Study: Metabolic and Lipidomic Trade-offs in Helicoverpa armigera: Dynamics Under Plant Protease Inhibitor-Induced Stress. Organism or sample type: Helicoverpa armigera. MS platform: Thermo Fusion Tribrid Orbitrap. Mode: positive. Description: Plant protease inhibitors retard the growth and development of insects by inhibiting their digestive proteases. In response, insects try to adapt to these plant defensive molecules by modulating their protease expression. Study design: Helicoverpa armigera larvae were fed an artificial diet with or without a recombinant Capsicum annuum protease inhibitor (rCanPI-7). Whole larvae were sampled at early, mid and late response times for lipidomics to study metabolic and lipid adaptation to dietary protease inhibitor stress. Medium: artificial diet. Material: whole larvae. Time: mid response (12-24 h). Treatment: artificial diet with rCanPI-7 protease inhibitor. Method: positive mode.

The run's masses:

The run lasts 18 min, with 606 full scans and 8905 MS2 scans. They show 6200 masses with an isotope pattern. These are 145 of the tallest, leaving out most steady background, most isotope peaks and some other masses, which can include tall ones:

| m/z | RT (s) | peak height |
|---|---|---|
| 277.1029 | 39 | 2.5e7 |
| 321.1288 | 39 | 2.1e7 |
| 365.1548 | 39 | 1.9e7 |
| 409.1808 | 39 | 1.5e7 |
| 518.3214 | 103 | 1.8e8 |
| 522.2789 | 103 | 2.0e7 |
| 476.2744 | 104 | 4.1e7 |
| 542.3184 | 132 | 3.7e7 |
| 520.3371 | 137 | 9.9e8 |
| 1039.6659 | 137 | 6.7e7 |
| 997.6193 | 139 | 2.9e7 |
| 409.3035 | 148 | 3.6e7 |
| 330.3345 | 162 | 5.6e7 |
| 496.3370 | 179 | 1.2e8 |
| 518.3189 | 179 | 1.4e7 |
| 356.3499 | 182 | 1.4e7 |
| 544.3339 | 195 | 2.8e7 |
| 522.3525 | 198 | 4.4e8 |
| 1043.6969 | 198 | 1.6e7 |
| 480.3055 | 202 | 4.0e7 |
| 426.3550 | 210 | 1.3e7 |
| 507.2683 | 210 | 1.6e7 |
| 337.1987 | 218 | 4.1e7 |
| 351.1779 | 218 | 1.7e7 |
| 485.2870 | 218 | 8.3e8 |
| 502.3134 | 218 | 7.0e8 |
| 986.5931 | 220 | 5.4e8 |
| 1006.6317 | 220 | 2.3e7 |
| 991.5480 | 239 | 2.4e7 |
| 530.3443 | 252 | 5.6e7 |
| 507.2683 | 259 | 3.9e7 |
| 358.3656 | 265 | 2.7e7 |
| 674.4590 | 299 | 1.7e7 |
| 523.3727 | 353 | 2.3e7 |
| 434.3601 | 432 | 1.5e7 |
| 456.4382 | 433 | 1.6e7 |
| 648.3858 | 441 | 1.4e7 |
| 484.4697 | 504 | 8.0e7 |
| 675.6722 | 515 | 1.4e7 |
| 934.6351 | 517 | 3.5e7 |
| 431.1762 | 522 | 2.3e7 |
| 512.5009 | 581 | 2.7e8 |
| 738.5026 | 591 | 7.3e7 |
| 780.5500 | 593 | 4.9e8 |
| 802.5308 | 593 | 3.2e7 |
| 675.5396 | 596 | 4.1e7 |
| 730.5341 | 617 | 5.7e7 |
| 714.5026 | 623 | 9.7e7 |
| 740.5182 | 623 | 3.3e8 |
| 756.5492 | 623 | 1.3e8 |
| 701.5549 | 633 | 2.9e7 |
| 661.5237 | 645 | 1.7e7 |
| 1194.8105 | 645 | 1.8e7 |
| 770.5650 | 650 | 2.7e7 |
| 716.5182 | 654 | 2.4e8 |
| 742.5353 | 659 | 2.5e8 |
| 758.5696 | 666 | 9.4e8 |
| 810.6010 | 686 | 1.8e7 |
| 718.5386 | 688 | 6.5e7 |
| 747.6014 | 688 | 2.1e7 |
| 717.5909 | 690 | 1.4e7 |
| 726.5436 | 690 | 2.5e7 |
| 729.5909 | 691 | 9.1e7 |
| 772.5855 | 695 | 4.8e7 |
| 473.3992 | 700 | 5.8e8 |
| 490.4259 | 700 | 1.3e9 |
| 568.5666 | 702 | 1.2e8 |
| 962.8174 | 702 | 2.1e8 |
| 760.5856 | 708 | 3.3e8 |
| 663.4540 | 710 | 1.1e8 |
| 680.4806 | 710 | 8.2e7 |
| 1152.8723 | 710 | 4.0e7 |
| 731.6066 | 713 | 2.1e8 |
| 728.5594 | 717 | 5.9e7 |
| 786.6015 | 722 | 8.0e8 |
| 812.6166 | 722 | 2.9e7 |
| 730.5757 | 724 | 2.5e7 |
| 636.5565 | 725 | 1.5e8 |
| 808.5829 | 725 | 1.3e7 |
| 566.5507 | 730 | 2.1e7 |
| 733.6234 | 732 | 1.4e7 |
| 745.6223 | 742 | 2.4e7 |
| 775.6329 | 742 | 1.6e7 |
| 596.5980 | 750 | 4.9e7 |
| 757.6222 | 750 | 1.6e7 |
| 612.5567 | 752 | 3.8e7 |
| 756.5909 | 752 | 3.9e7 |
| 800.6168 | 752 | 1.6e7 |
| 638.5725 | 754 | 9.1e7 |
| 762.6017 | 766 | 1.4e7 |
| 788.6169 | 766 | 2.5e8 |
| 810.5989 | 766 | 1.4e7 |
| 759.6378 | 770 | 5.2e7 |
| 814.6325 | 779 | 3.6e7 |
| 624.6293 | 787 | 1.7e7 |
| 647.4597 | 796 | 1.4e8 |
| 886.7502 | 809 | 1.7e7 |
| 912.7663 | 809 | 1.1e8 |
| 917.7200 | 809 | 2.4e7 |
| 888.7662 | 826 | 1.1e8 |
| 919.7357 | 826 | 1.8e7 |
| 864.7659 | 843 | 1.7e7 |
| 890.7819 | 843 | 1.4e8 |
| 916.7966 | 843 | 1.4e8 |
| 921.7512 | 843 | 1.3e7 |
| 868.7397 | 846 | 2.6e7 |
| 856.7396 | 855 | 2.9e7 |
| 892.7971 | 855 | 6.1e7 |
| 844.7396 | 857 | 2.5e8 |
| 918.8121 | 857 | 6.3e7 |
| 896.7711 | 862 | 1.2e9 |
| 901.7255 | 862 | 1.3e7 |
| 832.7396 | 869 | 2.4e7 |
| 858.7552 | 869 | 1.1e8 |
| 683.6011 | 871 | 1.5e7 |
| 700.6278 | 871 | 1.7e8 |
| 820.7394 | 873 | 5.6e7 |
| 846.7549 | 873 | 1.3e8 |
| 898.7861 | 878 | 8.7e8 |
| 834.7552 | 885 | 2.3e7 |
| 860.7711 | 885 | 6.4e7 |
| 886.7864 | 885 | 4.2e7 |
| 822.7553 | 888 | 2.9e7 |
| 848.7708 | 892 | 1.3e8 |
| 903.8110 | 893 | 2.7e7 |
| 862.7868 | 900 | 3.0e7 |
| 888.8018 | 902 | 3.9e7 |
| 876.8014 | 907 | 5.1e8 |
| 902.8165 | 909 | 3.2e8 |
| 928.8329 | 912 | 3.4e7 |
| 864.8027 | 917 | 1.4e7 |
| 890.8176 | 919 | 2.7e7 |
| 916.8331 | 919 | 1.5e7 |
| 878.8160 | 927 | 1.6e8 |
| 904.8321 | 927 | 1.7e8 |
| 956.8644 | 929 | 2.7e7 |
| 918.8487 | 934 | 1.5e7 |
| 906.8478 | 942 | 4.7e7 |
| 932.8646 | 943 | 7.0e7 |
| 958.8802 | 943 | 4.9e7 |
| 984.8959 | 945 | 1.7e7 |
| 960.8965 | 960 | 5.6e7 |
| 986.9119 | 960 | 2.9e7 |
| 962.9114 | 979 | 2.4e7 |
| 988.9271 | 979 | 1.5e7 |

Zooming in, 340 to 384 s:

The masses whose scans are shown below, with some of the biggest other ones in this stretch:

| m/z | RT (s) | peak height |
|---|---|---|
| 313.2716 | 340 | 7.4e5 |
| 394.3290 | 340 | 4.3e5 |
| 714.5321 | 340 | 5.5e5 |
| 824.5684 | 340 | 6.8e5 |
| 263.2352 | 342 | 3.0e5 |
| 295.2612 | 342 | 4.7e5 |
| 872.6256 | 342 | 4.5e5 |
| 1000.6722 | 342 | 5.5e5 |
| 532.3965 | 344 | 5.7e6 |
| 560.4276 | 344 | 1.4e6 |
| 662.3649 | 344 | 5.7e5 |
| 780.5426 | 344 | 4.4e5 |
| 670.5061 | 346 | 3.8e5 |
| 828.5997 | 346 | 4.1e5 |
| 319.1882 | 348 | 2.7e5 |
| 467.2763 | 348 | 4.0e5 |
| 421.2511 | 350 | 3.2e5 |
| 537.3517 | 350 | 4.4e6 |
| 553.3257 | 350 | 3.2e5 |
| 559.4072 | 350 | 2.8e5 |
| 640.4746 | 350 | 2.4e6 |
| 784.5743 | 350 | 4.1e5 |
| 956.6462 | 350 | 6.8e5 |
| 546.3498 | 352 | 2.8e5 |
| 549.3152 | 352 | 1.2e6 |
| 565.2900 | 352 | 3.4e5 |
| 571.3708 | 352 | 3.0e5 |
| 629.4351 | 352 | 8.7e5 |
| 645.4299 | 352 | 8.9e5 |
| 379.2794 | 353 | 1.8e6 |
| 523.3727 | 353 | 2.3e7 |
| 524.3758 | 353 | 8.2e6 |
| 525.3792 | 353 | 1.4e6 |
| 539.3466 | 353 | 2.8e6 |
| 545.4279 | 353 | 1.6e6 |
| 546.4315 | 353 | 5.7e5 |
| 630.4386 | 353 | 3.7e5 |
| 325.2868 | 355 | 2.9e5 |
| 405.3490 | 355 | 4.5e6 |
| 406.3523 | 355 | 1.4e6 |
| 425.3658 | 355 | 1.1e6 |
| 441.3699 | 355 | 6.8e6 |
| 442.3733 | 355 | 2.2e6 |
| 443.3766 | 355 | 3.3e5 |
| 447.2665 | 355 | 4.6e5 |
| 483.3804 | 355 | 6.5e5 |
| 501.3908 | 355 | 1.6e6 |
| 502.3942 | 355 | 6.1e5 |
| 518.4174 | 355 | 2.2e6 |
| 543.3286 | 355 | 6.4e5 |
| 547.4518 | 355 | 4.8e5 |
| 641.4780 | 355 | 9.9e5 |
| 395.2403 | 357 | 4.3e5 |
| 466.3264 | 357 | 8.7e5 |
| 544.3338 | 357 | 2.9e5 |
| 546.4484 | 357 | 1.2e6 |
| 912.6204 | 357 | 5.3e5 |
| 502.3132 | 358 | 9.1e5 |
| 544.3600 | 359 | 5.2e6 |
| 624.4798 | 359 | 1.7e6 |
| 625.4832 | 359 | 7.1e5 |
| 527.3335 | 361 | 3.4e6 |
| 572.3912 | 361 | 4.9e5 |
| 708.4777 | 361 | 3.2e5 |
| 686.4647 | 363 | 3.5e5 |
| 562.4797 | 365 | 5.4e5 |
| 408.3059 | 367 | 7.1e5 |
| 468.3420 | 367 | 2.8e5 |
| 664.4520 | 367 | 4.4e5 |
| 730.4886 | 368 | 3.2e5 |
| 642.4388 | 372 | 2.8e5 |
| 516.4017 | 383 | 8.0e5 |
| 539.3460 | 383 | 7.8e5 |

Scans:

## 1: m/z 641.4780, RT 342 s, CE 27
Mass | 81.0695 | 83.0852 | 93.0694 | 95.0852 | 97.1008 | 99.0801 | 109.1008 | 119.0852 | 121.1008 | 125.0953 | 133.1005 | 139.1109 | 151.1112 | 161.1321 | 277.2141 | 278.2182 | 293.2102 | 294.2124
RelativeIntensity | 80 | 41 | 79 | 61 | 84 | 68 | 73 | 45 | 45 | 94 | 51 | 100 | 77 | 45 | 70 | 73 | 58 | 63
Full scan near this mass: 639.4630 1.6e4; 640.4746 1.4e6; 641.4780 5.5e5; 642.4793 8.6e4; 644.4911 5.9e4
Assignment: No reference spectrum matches. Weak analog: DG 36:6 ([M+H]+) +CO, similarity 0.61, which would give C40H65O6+. Formula: undetermined. Low-mass fragments fit 161.1321 C12H17+, 133.1005 C10H13+, 121.1008 C9H13+, 119.0852 C9H11+, 109.1008 C8H13+, 97.1008 C7H13+, 95.0852 C7H11+, 93.0694 C7H9+, 83.0852 C6H11+, 81.0695 C6H9+.

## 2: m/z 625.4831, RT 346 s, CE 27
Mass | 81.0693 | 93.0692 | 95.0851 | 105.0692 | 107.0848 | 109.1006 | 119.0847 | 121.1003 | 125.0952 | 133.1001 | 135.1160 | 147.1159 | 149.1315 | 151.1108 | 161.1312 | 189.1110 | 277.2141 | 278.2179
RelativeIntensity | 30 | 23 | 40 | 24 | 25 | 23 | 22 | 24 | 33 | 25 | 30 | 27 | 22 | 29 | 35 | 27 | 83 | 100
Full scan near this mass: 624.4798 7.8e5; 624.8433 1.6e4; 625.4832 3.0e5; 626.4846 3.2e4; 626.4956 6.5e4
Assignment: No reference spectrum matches. Formula: undetermined. Low-mass fragments fit 147.1159 C11H15+, 135.1160 C10H15+, 109.1006 C8H13+, 107.0848 C8H11+, 95.0851 C7H11+, 81.0693 C6H9+.

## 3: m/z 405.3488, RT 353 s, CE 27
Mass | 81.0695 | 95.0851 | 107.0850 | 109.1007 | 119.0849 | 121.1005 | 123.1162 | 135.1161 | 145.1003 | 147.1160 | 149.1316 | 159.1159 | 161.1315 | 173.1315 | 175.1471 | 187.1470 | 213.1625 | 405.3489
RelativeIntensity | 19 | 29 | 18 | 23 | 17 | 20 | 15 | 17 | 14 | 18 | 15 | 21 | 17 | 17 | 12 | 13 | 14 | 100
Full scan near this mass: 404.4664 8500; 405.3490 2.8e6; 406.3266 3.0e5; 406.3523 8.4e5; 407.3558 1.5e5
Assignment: Ion formula probably C30H45+.
Peaks:
- 81.0695 C6H9+
- 95.0851 C7H11+
- 107.0850 C8H11+
- 109.1007 C8H13+
- 119.0849 C9H11+
- 121.1005 C9H13+
- 123.1162 C9H15+
- 135.1161 C10H15+
- 145.1003 C11H13+
- 147.1160 C11H15+
- 149.1316 C11H17+
- 159.1159 C12H15+
- 161.1315 C12H17+
- 173.1315 C13H17+
- 175.1471 C13H19+
- 187.1470 C14H19+
- 213.1625 C16H21+
- 405.3489 C30H45+ (precursor)

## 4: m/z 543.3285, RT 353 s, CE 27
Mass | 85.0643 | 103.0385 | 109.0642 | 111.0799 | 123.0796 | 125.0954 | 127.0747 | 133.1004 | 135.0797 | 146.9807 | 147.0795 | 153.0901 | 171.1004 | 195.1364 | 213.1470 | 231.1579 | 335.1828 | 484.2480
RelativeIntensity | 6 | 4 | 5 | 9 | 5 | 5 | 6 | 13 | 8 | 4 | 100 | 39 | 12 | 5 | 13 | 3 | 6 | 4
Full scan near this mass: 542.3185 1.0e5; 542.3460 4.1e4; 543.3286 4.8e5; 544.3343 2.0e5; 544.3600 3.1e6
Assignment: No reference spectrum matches. Tentative formulas, best first: C32H47O7+, score 0.10; C27H47N2O9+, score 0.10. Low-mass fragments fit 133.1004 C10H13+.

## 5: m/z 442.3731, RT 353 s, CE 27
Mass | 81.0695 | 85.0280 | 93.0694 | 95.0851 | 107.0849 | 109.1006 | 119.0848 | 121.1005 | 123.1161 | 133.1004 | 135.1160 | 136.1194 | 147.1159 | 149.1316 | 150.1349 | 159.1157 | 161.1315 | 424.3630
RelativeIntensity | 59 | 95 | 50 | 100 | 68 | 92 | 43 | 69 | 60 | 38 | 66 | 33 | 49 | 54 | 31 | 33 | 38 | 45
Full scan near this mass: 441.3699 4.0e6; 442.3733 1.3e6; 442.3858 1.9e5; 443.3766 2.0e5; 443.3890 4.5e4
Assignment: The ion is C30H49O2+. What was isolated is the M+1 isotope of that ion.

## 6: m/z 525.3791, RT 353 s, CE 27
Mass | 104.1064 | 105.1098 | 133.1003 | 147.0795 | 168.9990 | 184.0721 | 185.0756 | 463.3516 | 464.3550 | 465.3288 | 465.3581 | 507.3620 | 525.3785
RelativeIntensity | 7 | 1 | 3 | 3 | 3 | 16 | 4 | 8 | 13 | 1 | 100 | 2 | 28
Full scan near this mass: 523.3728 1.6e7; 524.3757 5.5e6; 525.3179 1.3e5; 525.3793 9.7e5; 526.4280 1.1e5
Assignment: Ion formula probably C32H52NaO4+. What was isolated is the M+2 isotope of that ion.

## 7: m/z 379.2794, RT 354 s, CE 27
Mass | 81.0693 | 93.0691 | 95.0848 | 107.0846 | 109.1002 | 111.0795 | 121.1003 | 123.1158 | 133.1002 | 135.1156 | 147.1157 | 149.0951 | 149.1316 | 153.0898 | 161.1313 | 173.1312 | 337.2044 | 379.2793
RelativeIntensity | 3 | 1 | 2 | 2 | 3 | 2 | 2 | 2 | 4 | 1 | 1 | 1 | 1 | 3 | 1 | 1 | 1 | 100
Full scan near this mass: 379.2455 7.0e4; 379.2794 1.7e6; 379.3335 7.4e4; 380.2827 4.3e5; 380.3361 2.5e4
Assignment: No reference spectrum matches. Formula: undetermined. Low-mass fragments fit 149.1316 C11H17+.

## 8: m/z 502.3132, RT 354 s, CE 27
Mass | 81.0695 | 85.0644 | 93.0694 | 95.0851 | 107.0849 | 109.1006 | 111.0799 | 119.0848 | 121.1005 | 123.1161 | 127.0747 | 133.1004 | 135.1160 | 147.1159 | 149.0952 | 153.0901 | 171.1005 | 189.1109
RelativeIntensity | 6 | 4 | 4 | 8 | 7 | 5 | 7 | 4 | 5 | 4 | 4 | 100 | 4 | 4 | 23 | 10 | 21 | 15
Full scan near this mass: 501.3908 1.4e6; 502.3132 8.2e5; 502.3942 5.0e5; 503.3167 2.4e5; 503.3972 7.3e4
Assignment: [M+NH4]+ of C29H40O6, probably CCCc1ccc(C2OC(C(O)CO)C3OC(c4ccc(CCC)cc4)OC(CCC)C3O2)cc1. Likely class: Benzene and substituted derivatives.
Peaks:
- 81.0695 C6H9+
- 93.0694 C7H9+
- 95.0851 C7H11+
- 107.0849 C8H11+
- 109.1006 C8H13+
- 111.0799 C7H11O+
- 121.1005 C9H13+ from *c1ccc(CCC)cc1
- 133.1004 C10H13+
- 135.1160 C10H15+
- 149.0952 C10H13O+
- 153.0901 C9H13O2+
- 171.1005 C9H15O3+
- 189.1109 C9H17O4+
Possible structures for C29H40O6 [M+NH4]+ (probability):
- CCCc1ccc(C2OC(C(O)CO)C3OC(c4ccc(CCC)cc4)OC(CCC)C3O2)cc1 0.77
- something else 0.23

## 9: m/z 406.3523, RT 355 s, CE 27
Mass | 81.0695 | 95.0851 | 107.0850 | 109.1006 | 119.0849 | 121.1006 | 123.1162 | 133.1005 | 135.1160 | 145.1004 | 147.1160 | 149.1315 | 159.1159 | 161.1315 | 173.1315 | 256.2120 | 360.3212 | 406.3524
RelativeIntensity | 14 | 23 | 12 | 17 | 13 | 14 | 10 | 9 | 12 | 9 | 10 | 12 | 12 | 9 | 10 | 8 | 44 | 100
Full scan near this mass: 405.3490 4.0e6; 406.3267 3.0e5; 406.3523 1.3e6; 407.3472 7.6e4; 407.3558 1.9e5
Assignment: Ion formula probably C30H45+. What was isolated is the M+1 isotope of that ion.

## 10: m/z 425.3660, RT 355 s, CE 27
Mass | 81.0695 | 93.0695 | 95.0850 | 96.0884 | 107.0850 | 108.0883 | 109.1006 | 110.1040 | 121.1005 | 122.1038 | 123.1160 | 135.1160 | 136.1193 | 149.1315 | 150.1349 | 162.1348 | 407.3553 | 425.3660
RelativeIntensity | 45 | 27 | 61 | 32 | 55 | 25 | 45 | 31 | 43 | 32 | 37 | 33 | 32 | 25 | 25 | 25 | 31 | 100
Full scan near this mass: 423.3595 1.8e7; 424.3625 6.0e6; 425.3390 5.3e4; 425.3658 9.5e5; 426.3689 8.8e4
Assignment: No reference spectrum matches. Tentative formulas, best first: C26H49O4+, score 0.38. Precursor loses H2O to 407.3553. Low-mass fragments fit 149.1315 C11H17+, 135.1160 C10H15+, 121.1005 C9H13+, 109.1006 C8H13+, 107.0850 C8H11+, 95.0850 C7H11+, 93.0695 C7H9+, 81.0695 C6H9+.

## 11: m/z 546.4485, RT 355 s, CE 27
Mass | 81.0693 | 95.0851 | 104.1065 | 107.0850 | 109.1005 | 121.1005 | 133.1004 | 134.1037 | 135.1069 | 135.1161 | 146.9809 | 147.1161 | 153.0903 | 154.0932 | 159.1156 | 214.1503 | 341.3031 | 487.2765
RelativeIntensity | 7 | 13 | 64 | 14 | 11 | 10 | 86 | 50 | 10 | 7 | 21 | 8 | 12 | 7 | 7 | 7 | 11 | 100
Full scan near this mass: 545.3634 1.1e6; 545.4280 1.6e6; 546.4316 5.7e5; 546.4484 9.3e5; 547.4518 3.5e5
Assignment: Ion formula probably C34H60NO4+. The spectrum may be mixed.
Peaks:
- 81.0693 C6H9+
- 95.0851 C7H11+
- 107.0850 C8H11+
- 109.1005 C8H13+
- 121.1005 C9H13+
- 133.1004 C10H13+
- 135.1161 C10H15+
- 147.1161 C11H15+
- 153.0903 C9H13O2+
- 159.1156 C12H15+
- 341.3031 C21H41O3+

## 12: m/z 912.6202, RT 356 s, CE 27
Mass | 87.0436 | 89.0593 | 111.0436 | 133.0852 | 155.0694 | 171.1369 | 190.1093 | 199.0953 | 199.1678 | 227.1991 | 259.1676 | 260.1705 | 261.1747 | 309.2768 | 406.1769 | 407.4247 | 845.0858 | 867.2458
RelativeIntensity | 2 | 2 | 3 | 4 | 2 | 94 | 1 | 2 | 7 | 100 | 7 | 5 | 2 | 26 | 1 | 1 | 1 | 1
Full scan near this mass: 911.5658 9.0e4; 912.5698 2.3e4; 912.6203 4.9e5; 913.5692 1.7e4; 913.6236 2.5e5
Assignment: Ion formula probably C46H90NO16+.
Peaks:
- 133.0852 C6H13O3+
- 171.1369 C10H19O2+
- 199.1678 C12H23O2+
- 227.1991 C14H27O2+
- 259.1676 C17H23O2+
- 309.2768 C20H37O2+

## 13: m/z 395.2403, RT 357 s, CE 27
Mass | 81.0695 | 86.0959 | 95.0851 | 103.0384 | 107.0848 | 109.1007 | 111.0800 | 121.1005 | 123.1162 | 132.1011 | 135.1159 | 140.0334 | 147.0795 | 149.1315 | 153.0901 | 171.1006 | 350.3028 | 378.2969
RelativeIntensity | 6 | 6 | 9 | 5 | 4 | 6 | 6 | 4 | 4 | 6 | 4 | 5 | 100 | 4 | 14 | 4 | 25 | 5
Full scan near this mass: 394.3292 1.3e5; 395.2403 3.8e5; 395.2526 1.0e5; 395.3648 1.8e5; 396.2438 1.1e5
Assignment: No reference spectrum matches. Formula: undetermined. Low-mass fragments fit 140.0334 C6H6NO3+, 109.1007 C8H13+, 95.0851 C7H11+, 86.0959 C5H12N+, 81.0695 C6H9+. The spectrum may be mixed.

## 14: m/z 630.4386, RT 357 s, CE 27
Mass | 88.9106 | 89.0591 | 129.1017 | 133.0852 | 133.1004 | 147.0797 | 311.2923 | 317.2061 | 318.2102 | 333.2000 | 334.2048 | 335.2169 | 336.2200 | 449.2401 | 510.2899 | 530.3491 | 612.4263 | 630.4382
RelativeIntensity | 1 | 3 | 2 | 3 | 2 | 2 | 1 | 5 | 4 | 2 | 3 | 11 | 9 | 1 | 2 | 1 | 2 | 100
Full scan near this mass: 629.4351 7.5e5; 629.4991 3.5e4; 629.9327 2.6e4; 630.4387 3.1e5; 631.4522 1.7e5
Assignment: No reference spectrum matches. Formula: undetermined. Precursor loses H2O to 612.4263. Low-mass fragments fit 133.1004 C10H13+, 89.0591 C4H9O2+. Possible markers: 89.0591 (polyethylene glycol unit).

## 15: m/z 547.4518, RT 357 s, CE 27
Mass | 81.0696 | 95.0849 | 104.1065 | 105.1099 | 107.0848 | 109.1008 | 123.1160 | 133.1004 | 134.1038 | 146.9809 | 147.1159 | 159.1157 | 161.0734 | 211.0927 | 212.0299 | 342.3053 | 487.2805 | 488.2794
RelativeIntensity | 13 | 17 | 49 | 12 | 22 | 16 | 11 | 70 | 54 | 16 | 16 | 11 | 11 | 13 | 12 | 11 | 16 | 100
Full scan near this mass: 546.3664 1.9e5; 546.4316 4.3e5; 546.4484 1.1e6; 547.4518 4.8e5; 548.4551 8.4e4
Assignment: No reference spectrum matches. Formula: undetermined. Low-mass fragments fit 147.1159 C11H15+, 133.1004 C10H13+, 109.1008 C8H13+, 107.0848 C8H11+, 104.1065 C5H14NO+, 95.0849 C7H11+, 81.0696 C6H9+. Possible markers: 104.1065 (choline).

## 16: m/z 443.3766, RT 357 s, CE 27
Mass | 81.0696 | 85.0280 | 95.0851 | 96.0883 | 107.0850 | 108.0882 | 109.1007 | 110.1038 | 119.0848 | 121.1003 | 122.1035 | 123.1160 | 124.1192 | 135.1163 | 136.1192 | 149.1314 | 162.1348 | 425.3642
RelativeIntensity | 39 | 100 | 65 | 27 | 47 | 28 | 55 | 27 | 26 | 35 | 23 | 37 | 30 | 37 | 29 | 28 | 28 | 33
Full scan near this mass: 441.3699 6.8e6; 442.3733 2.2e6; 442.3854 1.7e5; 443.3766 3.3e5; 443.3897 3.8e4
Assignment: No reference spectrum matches. Tentative formulas, best first: C26H51O5+, score 0.40. Precursor loses H2O to 425.3642. Low-mass fragments fit 135.1163 C10H15+, 119.0848 C9H11+, 109.1007 C8H13+, 107.0850 C8H11+, 95.0851 C7H11+, 85.0280 C4H5O2+, 81.0696 C6H9+.

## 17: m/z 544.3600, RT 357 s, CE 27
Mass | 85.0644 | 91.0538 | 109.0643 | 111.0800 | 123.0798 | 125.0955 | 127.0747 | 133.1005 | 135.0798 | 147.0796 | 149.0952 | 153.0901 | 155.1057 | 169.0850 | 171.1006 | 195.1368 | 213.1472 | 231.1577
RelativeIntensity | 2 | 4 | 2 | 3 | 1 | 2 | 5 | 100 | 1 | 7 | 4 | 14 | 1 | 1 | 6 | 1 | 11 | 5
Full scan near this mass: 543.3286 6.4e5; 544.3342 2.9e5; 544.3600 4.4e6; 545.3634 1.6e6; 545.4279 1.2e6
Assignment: Ion formula probably C32H50NO6+.
Peaks:
- 127.0747 C7H11O2+
- 133.1005 C10H13+
- 147.0796 C10H11O+
- 153.0901 C9H13O2+
- 171.1006 C9H15O3+
- 213.1472 C12H21O3+
- 231.1577 C12H23O4+

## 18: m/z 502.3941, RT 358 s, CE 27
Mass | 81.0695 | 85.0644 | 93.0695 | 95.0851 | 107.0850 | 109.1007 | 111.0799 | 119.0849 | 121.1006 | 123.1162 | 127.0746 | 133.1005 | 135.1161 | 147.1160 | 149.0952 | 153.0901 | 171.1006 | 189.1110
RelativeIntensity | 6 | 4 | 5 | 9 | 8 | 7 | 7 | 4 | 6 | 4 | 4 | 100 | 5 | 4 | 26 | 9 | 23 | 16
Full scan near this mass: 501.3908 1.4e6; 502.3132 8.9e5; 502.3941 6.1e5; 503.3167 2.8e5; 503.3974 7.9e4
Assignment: Ion formula probably C32H53O4+. What was isolated is the M+1 isotope of that ion. The spectrum may be mixed.

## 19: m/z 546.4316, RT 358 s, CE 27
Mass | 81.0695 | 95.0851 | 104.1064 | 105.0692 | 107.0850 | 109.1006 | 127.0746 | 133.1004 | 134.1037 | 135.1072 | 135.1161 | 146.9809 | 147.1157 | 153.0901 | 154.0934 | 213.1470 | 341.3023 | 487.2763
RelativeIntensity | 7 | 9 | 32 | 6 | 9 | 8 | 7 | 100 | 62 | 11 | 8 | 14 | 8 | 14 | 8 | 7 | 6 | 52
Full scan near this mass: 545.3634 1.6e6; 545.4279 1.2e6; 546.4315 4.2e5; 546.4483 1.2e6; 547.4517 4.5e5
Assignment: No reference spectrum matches. Formula: undetermined. Low-mass fragments fit 135.1161 C10H15+, 133.1004 C10H13+, 109.1006 C8H13+, 107.0850 C8H11+, 105.0692 C8H9+, 104.1064 C5H14NO+, 95.0851 C7H11+, 81.0695 C6H9+. Possible markers: 104.1064 (choline). The spectrum may be mixed.

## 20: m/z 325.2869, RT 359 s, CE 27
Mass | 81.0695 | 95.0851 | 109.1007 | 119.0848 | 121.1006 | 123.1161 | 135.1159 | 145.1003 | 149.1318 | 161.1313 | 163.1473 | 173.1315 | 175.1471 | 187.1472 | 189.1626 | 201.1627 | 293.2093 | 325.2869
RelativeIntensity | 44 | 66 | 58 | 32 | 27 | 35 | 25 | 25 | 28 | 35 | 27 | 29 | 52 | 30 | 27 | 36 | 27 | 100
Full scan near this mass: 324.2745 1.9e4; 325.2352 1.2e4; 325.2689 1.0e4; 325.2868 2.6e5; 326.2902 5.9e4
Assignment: Ion formula probably C24H37+. A better scan would help confirm this.
Peaks:
- 81.0695 C6H9+
- 95.0851 C7H11+
- 109.1007 C8H13+
- 119.0848 C9H11+
- 121.1006 C9H13+
- 123.1161 C9H15+
- 135.1159 C10H15+
- 145.1003 C11H13+
- 149.1318 C11H17+
- 161.1313 C12H17+
- 163.1473 C12H19+
- 173.1315 C13H17+
- 175.1471 C13H19+
- 187.1472 C14H19+
- 189.1626 C14H21+
- 201.1627 C15H21+
- 325.2869 C24H37+ (precursor)

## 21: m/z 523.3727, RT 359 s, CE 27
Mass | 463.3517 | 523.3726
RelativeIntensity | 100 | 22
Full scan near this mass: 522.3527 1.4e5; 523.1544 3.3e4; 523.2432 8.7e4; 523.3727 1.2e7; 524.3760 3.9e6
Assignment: Ion C32H52NaO4+, likely [M+Na]+ of C32H52O4; structure open. A better scan would help confirm this.
Peaks:
- 463.3517 C30H48NaO2+
- 523.3726 C32H52NaO4+ (precursor)

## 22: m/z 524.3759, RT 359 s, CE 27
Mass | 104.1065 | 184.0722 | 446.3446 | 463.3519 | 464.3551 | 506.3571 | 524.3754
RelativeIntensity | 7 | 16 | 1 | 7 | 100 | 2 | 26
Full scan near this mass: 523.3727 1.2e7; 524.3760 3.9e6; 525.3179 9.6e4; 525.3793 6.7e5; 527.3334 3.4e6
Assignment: Ion formula probably C32H52NaO4+. What was isolated is the M+1 isotope of that ion.

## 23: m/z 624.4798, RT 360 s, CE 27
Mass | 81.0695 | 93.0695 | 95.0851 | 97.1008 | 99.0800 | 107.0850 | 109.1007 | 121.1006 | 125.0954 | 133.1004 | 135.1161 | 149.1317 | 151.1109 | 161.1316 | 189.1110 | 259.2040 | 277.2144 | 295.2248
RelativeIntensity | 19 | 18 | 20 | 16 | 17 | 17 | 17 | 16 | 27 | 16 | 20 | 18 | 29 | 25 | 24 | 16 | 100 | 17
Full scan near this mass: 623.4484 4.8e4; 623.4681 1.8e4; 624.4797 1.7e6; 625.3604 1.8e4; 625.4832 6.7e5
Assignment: Ion formula probably C36H66NO7+.
Peaks:
- 81.0695 C6H9+
- 93.0695 C7H9+
- 95.0851 C7H11+
- 97.1008 C7H13+
- 99.0800 C6H11O+
- 107.0850 C8H11+
- 109.1007 C8H13+
- 121.1006 C9H13+
- 125.0954 C8H13O+
- 133.1004 C10H13+
- 135.1161 C10H15+
- 149.1317 C11H17+
- 151.1109 C10H15O+
- 161.1316 C12H17+
- 189.1110 C9H17O4+
- 259.2040 C18H27O+
- 277.2144 C18H29O2+
- 295.2248 C18H31O3+

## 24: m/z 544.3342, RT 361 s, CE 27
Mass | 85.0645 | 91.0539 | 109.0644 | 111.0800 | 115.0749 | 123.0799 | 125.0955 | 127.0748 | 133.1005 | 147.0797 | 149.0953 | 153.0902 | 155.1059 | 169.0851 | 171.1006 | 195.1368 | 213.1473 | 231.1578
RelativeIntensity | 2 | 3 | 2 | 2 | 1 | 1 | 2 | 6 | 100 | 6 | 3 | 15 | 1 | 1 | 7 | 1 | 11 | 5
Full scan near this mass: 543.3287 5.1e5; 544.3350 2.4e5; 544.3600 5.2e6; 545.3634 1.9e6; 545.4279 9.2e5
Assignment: A weak lead: LPC 18:1, C26H52NO7P, [M+Na]+. Another ion of the same compound would help confirm this. The spectrum may be mixed.
Peaks:
- 127.0748 C7H11O2+
- 133.1005 C10H13+
- 147.0797 C10H11O+
- 153.0902 C9H13O2+
- 171.1006 C9H15O3+
- 213.1473 C12H21O3+
- 231.1578 C12H23O4+

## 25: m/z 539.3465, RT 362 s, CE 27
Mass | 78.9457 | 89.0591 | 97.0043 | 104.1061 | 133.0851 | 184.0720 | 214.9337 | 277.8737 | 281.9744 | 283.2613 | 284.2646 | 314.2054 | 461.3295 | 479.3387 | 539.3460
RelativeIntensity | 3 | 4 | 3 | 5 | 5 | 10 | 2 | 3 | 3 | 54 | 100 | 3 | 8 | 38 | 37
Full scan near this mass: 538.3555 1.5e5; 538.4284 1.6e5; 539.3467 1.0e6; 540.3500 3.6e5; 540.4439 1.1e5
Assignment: Ion formula probably C32H52KO4+. Another ion of the same compound would help confirm this. Some main peaks are unassigned, so the spectrum may be mixed.

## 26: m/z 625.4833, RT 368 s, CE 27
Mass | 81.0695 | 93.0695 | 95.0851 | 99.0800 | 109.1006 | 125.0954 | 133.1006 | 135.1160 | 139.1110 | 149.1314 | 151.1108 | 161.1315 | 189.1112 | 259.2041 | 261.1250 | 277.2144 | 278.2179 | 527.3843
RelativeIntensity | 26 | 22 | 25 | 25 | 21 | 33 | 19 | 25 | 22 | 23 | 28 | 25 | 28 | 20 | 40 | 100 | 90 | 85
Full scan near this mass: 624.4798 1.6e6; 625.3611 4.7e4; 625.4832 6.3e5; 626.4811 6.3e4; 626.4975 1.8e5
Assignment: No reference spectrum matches. Formula: undetermined. Low-mass fragments fit 135.1160 C10H15+, 133.1006 C10H13+, 109.1006 C8H13+, 95.0851 C7H11+, 93.0695 C7H9+, 81.0695 C6H9+.

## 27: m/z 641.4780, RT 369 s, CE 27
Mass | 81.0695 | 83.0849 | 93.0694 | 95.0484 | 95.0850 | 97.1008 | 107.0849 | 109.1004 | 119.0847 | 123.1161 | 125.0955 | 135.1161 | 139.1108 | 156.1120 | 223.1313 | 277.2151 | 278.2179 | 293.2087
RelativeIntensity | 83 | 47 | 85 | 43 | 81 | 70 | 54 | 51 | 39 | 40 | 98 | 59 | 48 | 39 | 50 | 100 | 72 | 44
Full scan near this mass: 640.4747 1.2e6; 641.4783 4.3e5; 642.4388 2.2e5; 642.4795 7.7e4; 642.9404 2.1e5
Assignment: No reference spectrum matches. Formula: undetermined. Low-mass fragments fit 135.1161 C10H15+, 123.1161 C9H15+, 107.0849 C8H11+, 97.1008 C7H13+, 95.0850 C7H11+, 93.0694 C7H9+, 83.0849 C6H11+, 81.0695 C6H9+.

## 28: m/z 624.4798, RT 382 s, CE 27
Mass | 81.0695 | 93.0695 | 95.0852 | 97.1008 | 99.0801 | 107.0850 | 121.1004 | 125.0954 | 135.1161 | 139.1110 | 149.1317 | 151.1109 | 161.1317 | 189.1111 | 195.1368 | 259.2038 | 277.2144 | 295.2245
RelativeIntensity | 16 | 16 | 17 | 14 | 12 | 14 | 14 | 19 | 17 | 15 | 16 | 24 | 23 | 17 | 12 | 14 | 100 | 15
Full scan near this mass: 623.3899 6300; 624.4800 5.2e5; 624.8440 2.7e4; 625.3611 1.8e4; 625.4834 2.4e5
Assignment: Ion formula probably C36H66NO7+.
Peaks:
- 81.0695 C6H9+
- 93.0695 C7H9+
- 95.0852 C7H11+
- 97.1008 C7H13+
- 99.0801 C6H11O+
- 107.0850 C8H11+
- 121.1004 C9H13+
- 125.0954 C8H13O+
- 135.1161 C10H15+
- 139.1110 C9H15O+
- 149.1317 C11H17+
- 151.1109 C10H15O+
- 161.1317 C12H17+
- 189.1111 C9H17O4+
- 195.1368 C12H19O2+
- 259.2038 C18H27O+
- 277.2144 C18H29O2+
- 295.2245 C18H31O3+

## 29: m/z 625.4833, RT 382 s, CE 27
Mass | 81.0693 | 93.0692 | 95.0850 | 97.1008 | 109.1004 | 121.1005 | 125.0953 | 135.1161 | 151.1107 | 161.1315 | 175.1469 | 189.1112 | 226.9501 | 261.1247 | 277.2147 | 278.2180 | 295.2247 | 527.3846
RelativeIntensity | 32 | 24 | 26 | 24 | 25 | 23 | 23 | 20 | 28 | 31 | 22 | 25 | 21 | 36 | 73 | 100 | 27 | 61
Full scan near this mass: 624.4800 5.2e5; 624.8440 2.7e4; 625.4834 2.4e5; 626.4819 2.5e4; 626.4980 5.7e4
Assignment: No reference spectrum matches. Formula: undetermined. Low-mass fragments fit 135.1161 C10H15+, 121.1005 C9H13+, 97.1008 C7H13+, 95.0850 C7H11+, 93.0692 C7H9+.

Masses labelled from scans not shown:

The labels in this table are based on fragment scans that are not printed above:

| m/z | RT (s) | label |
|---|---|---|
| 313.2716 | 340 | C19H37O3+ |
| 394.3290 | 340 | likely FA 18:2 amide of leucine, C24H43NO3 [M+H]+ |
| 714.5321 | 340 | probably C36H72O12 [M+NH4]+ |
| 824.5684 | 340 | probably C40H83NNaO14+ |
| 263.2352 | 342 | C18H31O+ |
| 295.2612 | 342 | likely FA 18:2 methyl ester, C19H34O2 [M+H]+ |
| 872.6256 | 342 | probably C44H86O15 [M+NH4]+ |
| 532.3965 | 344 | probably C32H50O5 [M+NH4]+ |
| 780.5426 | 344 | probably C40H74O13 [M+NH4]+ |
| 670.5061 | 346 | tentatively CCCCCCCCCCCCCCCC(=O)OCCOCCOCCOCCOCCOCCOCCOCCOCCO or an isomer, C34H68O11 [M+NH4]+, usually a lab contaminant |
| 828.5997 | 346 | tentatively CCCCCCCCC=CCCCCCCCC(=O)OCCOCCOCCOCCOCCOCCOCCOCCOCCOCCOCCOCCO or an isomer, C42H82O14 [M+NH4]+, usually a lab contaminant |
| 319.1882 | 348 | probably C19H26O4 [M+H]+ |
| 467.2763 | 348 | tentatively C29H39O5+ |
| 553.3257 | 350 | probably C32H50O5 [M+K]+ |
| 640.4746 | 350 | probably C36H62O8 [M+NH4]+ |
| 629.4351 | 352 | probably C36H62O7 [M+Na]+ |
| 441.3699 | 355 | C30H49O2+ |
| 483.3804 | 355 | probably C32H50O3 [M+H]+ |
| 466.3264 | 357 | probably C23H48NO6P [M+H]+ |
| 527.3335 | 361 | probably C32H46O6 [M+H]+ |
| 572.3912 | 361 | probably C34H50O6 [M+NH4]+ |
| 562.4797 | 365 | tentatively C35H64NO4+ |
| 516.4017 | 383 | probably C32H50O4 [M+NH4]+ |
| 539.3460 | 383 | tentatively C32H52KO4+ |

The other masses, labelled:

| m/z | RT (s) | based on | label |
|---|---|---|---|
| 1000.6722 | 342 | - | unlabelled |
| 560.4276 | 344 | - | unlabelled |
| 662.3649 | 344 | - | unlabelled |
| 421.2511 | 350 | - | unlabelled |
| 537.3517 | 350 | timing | probably [M+Na]+ of the molecule that gives 553.3257 (C32H50O5) |
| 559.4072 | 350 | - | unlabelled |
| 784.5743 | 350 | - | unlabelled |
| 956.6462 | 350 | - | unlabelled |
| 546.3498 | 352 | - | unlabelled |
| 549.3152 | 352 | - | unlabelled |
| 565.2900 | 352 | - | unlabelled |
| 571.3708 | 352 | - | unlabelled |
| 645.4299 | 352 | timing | probably [M+Na]+ of the molecule that gives 640.4746 (C36H62O8) |
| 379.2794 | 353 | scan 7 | unlabelled |
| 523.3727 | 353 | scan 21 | probably C32H52O4 [M+Na]+ |
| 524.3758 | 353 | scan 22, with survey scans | probably an isotope peak of 523.3727 |
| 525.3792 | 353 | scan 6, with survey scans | probably an isotope peak of 523.3727 |
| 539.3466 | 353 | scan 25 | tentatively C32H52KO4+ (the spectrum may be mixed) |
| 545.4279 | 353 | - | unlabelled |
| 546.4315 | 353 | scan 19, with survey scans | probably an isotope peak of 545.4279 |
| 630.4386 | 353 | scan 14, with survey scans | probably an isotope peak of 629.4351 |
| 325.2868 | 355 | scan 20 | tentatively C24H37+ |
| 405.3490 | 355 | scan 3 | tentatively C30H45+ |
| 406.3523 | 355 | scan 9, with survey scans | probably an isotope peak of 405.3490 |
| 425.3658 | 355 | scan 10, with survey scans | probably an isotope peak of 423.3595 |
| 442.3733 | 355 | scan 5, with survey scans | probably an isotope peak of 441.3699 |
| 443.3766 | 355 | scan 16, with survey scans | probably an isotope peak of 441.3699 |
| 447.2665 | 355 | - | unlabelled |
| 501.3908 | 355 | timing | probably [M+H]+ of the molecule that gives 523.3727 (C32H52O4) |
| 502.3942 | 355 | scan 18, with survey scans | probably an isotope peak of 501.3908 |
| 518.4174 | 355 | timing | probably [M+NH4]+ of the molecule that gives 523.3727 (C32H52O4) |
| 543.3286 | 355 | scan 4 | unlabelled |
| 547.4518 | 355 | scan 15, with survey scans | probably an isotope peak of 546.4484 |
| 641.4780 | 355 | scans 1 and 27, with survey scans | probably an isotope peak of 640.4746 |
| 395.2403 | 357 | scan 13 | unlabelled |
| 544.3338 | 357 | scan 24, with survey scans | probably an isotope peak of 543.3286, and not the ion that its scan alone suggests |
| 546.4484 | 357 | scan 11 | tentatively C34H60NO4+ (the spectrum may be mixed) |
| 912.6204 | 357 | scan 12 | tentatively C46H90NO16+ |
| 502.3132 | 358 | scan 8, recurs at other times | likely CCCc1ccc(C2OC(C(O)CO)C3OC(c4ccc(CCC)cc4)OC(CCC)C3O2)cc1, C29H40O6 [M+NH4]+ (perhaps background, or a peak's tail) |
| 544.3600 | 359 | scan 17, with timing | probably [M+NH4]+ of the molecule that gives 527.3335 (C32H46O6) |
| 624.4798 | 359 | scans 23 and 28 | tentatively C36H66NO7+ |
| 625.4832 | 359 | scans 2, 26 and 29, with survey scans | probably an isotope peak of 624.4798 |
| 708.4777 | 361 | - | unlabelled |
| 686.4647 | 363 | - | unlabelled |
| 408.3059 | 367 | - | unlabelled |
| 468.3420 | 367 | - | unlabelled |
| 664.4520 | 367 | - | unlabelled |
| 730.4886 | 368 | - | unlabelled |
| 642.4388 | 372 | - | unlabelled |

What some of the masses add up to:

- At 350 s, 2 masses probably come from one molecule, C36H62O8: 640.4746 [M+NH4]+ and 645.4299 [M+Na]+.
- At 350 s, 2 masses probably come from one molecule, C32H50O5: 553.3257 [M+K]+ and 537.3517 [M+Na]+.
- At 353 s, 3 masses probably come from one molecule, C32H52O4: 523.3727 [M+Na]+, 501.3908 [M+H]+ and 518.4174 [M+NH4]+.
- At 361 s, 2 masses probably come from one molecule, C32H46O6: 527.3335 [M+H]+ and 544.3600 [M+NH4]+.